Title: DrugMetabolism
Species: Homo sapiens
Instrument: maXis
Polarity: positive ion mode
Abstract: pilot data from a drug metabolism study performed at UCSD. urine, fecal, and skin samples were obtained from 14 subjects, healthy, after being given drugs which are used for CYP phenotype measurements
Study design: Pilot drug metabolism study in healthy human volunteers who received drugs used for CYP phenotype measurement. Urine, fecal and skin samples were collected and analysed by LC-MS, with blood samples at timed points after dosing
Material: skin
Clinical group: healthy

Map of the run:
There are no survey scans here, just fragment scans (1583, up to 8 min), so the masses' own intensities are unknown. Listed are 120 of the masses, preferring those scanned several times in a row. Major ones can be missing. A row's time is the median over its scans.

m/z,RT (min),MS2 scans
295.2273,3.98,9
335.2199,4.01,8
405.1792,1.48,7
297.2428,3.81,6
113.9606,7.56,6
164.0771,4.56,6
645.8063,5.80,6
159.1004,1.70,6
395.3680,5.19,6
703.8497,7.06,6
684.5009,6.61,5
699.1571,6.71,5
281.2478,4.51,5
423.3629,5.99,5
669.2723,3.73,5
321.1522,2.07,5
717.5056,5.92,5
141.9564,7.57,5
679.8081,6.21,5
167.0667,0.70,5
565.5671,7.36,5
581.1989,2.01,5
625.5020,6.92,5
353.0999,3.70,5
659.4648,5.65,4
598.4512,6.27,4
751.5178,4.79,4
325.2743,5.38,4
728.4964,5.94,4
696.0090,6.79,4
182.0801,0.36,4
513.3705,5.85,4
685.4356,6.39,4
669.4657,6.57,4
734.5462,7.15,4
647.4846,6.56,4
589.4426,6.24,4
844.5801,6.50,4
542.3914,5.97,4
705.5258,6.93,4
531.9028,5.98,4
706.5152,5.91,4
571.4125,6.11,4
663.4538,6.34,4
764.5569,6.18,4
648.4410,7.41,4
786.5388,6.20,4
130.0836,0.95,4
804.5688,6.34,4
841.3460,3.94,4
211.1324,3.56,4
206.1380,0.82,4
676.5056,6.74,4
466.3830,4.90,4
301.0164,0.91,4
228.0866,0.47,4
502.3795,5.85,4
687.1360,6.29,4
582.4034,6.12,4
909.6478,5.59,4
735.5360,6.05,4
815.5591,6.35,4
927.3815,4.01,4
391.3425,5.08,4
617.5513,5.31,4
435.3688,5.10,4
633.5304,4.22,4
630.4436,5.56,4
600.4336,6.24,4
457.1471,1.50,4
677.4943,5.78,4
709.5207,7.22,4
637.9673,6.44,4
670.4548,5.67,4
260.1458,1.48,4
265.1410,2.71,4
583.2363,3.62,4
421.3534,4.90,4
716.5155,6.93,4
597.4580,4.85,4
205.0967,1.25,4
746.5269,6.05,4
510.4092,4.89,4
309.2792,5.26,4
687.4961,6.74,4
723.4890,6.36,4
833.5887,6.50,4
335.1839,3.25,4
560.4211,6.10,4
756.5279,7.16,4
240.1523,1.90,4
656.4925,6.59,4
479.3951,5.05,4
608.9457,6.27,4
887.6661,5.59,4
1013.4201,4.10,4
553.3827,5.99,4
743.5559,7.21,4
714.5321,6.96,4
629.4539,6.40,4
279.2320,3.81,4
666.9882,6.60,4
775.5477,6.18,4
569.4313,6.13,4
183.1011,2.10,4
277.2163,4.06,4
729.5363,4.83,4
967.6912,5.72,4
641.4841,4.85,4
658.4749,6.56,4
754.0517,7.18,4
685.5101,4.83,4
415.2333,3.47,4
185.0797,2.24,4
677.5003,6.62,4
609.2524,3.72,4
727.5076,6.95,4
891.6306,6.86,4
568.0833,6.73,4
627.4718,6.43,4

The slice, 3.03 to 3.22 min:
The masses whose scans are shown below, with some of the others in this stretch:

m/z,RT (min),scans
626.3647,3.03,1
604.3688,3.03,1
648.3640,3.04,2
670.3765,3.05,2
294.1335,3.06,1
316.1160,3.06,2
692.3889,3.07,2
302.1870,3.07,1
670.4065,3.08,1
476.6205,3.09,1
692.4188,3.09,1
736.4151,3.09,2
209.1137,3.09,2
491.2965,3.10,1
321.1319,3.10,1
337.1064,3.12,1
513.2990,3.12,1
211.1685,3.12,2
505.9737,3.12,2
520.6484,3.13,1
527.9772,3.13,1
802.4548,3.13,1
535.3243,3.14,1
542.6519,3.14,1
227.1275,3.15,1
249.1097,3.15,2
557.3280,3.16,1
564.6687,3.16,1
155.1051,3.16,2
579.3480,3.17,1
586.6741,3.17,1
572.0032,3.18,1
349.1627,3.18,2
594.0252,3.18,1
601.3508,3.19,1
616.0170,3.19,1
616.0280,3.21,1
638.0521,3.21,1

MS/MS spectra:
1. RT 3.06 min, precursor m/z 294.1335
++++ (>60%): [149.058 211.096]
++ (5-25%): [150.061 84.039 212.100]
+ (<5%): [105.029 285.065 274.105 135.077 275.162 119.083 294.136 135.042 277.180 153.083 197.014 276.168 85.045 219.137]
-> Composition C15H20NO5+; not identified further. Estimated probability 0.95.
Peaks: 149.058 C9H9O2+; 211.096 C11H15O4+ (loss of C4H5NO)

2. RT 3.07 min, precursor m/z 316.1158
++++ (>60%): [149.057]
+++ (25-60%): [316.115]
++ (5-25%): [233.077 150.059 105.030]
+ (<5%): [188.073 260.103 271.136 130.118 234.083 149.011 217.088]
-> Tentative composition C17H18NO5+. The call may need more than this one scan. Estimated probability 0.60.
Peaks: 149.057 C9H9O2+; 316.115 C17H18NO5+ (precursor)

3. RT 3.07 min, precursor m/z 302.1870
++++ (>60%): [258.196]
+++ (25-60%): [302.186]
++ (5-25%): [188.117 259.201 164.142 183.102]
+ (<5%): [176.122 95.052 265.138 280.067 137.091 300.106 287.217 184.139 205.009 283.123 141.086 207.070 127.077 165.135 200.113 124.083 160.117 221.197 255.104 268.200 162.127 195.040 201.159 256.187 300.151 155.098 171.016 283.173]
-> Mass differences fit CO2 to 258.196. Formula candidates: C15H29NO3P+, score 0.25; C17H24N3O2+, score 0.14. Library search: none.

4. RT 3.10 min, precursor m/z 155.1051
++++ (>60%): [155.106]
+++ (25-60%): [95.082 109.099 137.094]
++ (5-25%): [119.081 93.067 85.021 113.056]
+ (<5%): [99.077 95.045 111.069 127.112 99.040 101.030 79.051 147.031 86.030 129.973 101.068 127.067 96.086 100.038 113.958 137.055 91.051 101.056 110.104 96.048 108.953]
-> Composition C9H15O2+; not identified further. This scan alone may not settle the call.

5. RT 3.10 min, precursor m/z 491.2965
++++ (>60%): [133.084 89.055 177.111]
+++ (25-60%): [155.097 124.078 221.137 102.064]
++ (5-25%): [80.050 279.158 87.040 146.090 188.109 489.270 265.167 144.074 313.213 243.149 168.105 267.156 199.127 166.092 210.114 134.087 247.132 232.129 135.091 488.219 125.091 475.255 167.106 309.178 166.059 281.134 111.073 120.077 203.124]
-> Small ions: 146.090 C5H12N3O2+, 144.074 C5H10N3O2+, 102.064 C3H8N3O+, 80.050 C5H6N+. No confident formula. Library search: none.

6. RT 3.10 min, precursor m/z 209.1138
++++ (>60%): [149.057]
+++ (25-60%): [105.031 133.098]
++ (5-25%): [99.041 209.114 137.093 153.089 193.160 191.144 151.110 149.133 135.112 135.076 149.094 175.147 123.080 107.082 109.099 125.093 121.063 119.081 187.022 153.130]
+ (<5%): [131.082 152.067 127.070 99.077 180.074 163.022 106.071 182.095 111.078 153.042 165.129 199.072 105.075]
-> Tentative composition C10H18NaO3+. This scan alone may not settle the call. Estimated probability 0.73.
Peaks: 99.041 C3H8NaO2+; 105.031 C5H6NaO+; 123.080 C8H11O+; 125.093 C6H14NaO+ (loss of C4H4O2); 135.076 C7H12NaO+ (loss of C3H6O2); 137.093 C7H14NaO+ (loss of C3H4O2); 149.057 C7H10NaO2+ (loss of C3H8O); 209.114 C10H18NaO3+ (precursor)

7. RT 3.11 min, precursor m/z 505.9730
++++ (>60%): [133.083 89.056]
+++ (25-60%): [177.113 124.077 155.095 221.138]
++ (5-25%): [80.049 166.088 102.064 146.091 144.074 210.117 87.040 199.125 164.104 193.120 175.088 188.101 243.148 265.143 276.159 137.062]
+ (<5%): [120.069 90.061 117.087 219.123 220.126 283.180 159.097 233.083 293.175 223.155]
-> Small ions: 144.074 C5H10N3O2+, 102.064 C3H8N3O+, 80.049 C5H6N+. No confident formula. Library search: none.

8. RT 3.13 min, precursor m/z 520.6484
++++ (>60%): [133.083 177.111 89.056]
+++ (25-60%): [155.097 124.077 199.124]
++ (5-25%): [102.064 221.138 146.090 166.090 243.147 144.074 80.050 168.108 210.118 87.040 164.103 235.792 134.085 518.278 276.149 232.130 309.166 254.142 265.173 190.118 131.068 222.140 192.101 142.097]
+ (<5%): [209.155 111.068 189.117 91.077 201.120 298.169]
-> Small ions: 146.090 C5H12N3O2+, 102.064 C3H8N3O+, 80.050 C5H6N+. No confident formula. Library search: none.

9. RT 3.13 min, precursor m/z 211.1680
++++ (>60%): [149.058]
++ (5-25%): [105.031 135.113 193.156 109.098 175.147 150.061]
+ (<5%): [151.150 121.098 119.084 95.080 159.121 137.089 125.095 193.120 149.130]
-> Tentative composition C13H23O2+. Some main peaks are unassigned, so the spectrum may be mixed.

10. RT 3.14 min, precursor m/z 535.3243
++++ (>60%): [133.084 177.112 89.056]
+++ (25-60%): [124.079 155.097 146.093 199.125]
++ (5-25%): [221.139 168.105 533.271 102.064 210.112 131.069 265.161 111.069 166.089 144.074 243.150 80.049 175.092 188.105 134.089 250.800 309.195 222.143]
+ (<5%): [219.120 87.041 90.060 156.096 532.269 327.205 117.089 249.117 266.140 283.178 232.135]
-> Small ions: 102.064 C3H8N3O+, 80.049 C5H6N+. No confident formula. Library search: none.

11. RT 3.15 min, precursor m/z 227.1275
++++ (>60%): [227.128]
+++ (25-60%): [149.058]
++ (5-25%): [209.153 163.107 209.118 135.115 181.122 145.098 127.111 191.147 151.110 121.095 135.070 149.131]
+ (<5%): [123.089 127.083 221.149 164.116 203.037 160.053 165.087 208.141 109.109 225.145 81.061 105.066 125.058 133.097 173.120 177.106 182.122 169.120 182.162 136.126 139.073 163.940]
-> Composition C12H19O4+; not identified further.

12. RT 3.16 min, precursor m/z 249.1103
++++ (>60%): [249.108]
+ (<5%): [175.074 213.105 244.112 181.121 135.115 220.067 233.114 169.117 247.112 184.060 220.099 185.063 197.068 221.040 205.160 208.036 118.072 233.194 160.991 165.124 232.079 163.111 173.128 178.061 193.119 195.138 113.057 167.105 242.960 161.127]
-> Tentative composition C12H18NaO4+. Another ion of the same compound would help confirm this.

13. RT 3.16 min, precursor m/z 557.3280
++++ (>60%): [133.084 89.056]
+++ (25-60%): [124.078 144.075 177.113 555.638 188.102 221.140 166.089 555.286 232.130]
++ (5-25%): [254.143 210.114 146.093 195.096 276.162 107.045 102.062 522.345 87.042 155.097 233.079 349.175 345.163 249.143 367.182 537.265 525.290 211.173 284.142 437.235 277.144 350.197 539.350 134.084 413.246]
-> Tentative composition C28H49N2O7S+. Another ion of the same compound would help confirm this. Estimated probability 0.79.
Peaks: 87.042 C4H7O2+; 107.045 C2H7N2O3+; 166.089 C6H16NO2S+; 195.096 C6H15N2O5+; 210.114 C8H20NO3S+; 232.130 C14H18NO2+; 233.079 C13H13O4+; 249.143 C10H21N2O5+; 276.162 C13H26NO3S+; 284.142 C21H18N+; 367.182 C18H27N2O6+; 437.235 C24H37O5S+

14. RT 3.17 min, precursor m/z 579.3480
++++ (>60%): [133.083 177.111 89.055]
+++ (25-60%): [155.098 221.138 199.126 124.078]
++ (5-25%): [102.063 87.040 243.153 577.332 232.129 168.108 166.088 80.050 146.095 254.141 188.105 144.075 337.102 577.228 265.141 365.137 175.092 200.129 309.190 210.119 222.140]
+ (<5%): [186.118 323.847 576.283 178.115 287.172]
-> Tentative composition C32H51O9+. Another ion of the same compound would help confirm this. Some main peaks are unassigned, so the spectrum may be mixed.

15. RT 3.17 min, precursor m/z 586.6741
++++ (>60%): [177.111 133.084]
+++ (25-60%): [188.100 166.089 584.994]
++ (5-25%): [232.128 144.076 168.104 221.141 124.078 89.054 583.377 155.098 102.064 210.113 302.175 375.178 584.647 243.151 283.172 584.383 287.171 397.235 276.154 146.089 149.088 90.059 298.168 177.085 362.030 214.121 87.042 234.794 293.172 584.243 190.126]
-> Small ions: 102.064 C3H8N3O+, 87.042 C4H7O2+. No confident formula. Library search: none.

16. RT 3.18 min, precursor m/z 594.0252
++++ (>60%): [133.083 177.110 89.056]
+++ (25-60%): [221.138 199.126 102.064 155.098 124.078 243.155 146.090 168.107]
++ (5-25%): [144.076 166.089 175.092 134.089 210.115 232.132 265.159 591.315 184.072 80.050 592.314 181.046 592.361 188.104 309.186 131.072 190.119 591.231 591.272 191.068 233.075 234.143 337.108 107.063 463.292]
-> Small ions: 146.090 C5H12N3O2+, 80.050 C5H6N+. No confident formula. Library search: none.

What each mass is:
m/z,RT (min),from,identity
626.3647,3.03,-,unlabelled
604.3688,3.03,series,"likely a PEG-type polymer or detergent, in a series with steps of C2H4O"
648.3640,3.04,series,"likely a PEG-type polymer or detergent, in a series with steps of C2H4O"
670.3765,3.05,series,"likely a PEG-type polymer or detergent, in a series with steps of C2H4O"
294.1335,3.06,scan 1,C15H20NO5+
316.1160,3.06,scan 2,tentatively C17H18NO5+
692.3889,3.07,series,"likely a PEG-type polymer or detergent, in a series with steps of C2H4O"
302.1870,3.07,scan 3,unlabelled
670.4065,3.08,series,"likely a PEG-type polymer or detergent, in a series with steps of C2H4O"
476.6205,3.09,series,"likely a PEG-type polymer or detergent, in a series with steps of C2H4O"
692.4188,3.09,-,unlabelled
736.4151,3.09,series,"likely a PEG-type polymer or detergent, in a series with steps of C2H4O"
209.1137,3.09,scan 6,tentatively C10H18NaO3+
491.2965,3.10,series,"likely a PEG-type polymer or detergent, in a series with steps of C2H4O"
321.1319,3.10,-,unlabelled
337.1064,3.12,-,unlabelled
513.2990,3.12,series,"likely a PEG-type polymer or detergent, in a series with steps of C2H4O"
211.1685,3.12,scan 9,tentatively C13H23O2+ (the spectrum may be mixed)
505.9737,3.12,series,"likely a PEG-type polymer or detergent, in a series with steps of C2H4O"
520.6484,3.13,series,"likely a PEG-type polymer or detergent, in a series with steps of C2H4O"
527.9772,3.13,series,"likely a PEG-type polymer or detergent, in a series with steps of C2H4O"
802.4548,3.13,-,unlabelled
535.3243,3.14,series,"likely a PEG-type polymer or detergent, in a series with steps of C2H4O"
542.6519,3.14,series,"likely a PEG-type polymer or detergent, in a series with steps of C2H4O"
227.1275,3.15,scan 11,probably C12H19O4+
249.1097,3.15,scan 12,tentatively C12H18NaO4+
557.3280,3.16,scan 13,tentatively C28H49N2O7S+
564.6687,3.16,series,"likely a PEG-type polymer or detergent, in a series with steps of C2H4O"
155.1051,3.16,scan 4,probably C9H15O2+
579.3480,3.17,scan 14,"tentatively C32H51O9+ (the spectrum may be mixed), in a PEG-type series, so probably a contaminant"
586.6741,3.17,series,"likely a PEG-type polymer or detergent, in a series with steps of C2H4O"
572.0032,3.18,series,"likely a PEG-type polymer or detergent, in a series with steps of C2H4O"
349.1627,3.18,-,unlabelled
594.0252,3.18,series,"likely a PEG-type polymer or detergent, in a series with steps of C2H4O"
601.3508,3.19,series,"likely a PEG-type polymer or detergent, in a series with steps of C2H4O"
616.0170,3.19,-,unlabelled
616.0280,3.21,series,"likely a PEG-type polymer or detergent, in a series with steps of C2H4O"
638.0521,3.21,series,"likely a PEG-type polymer or detergent, in a series with steps of C2H4O"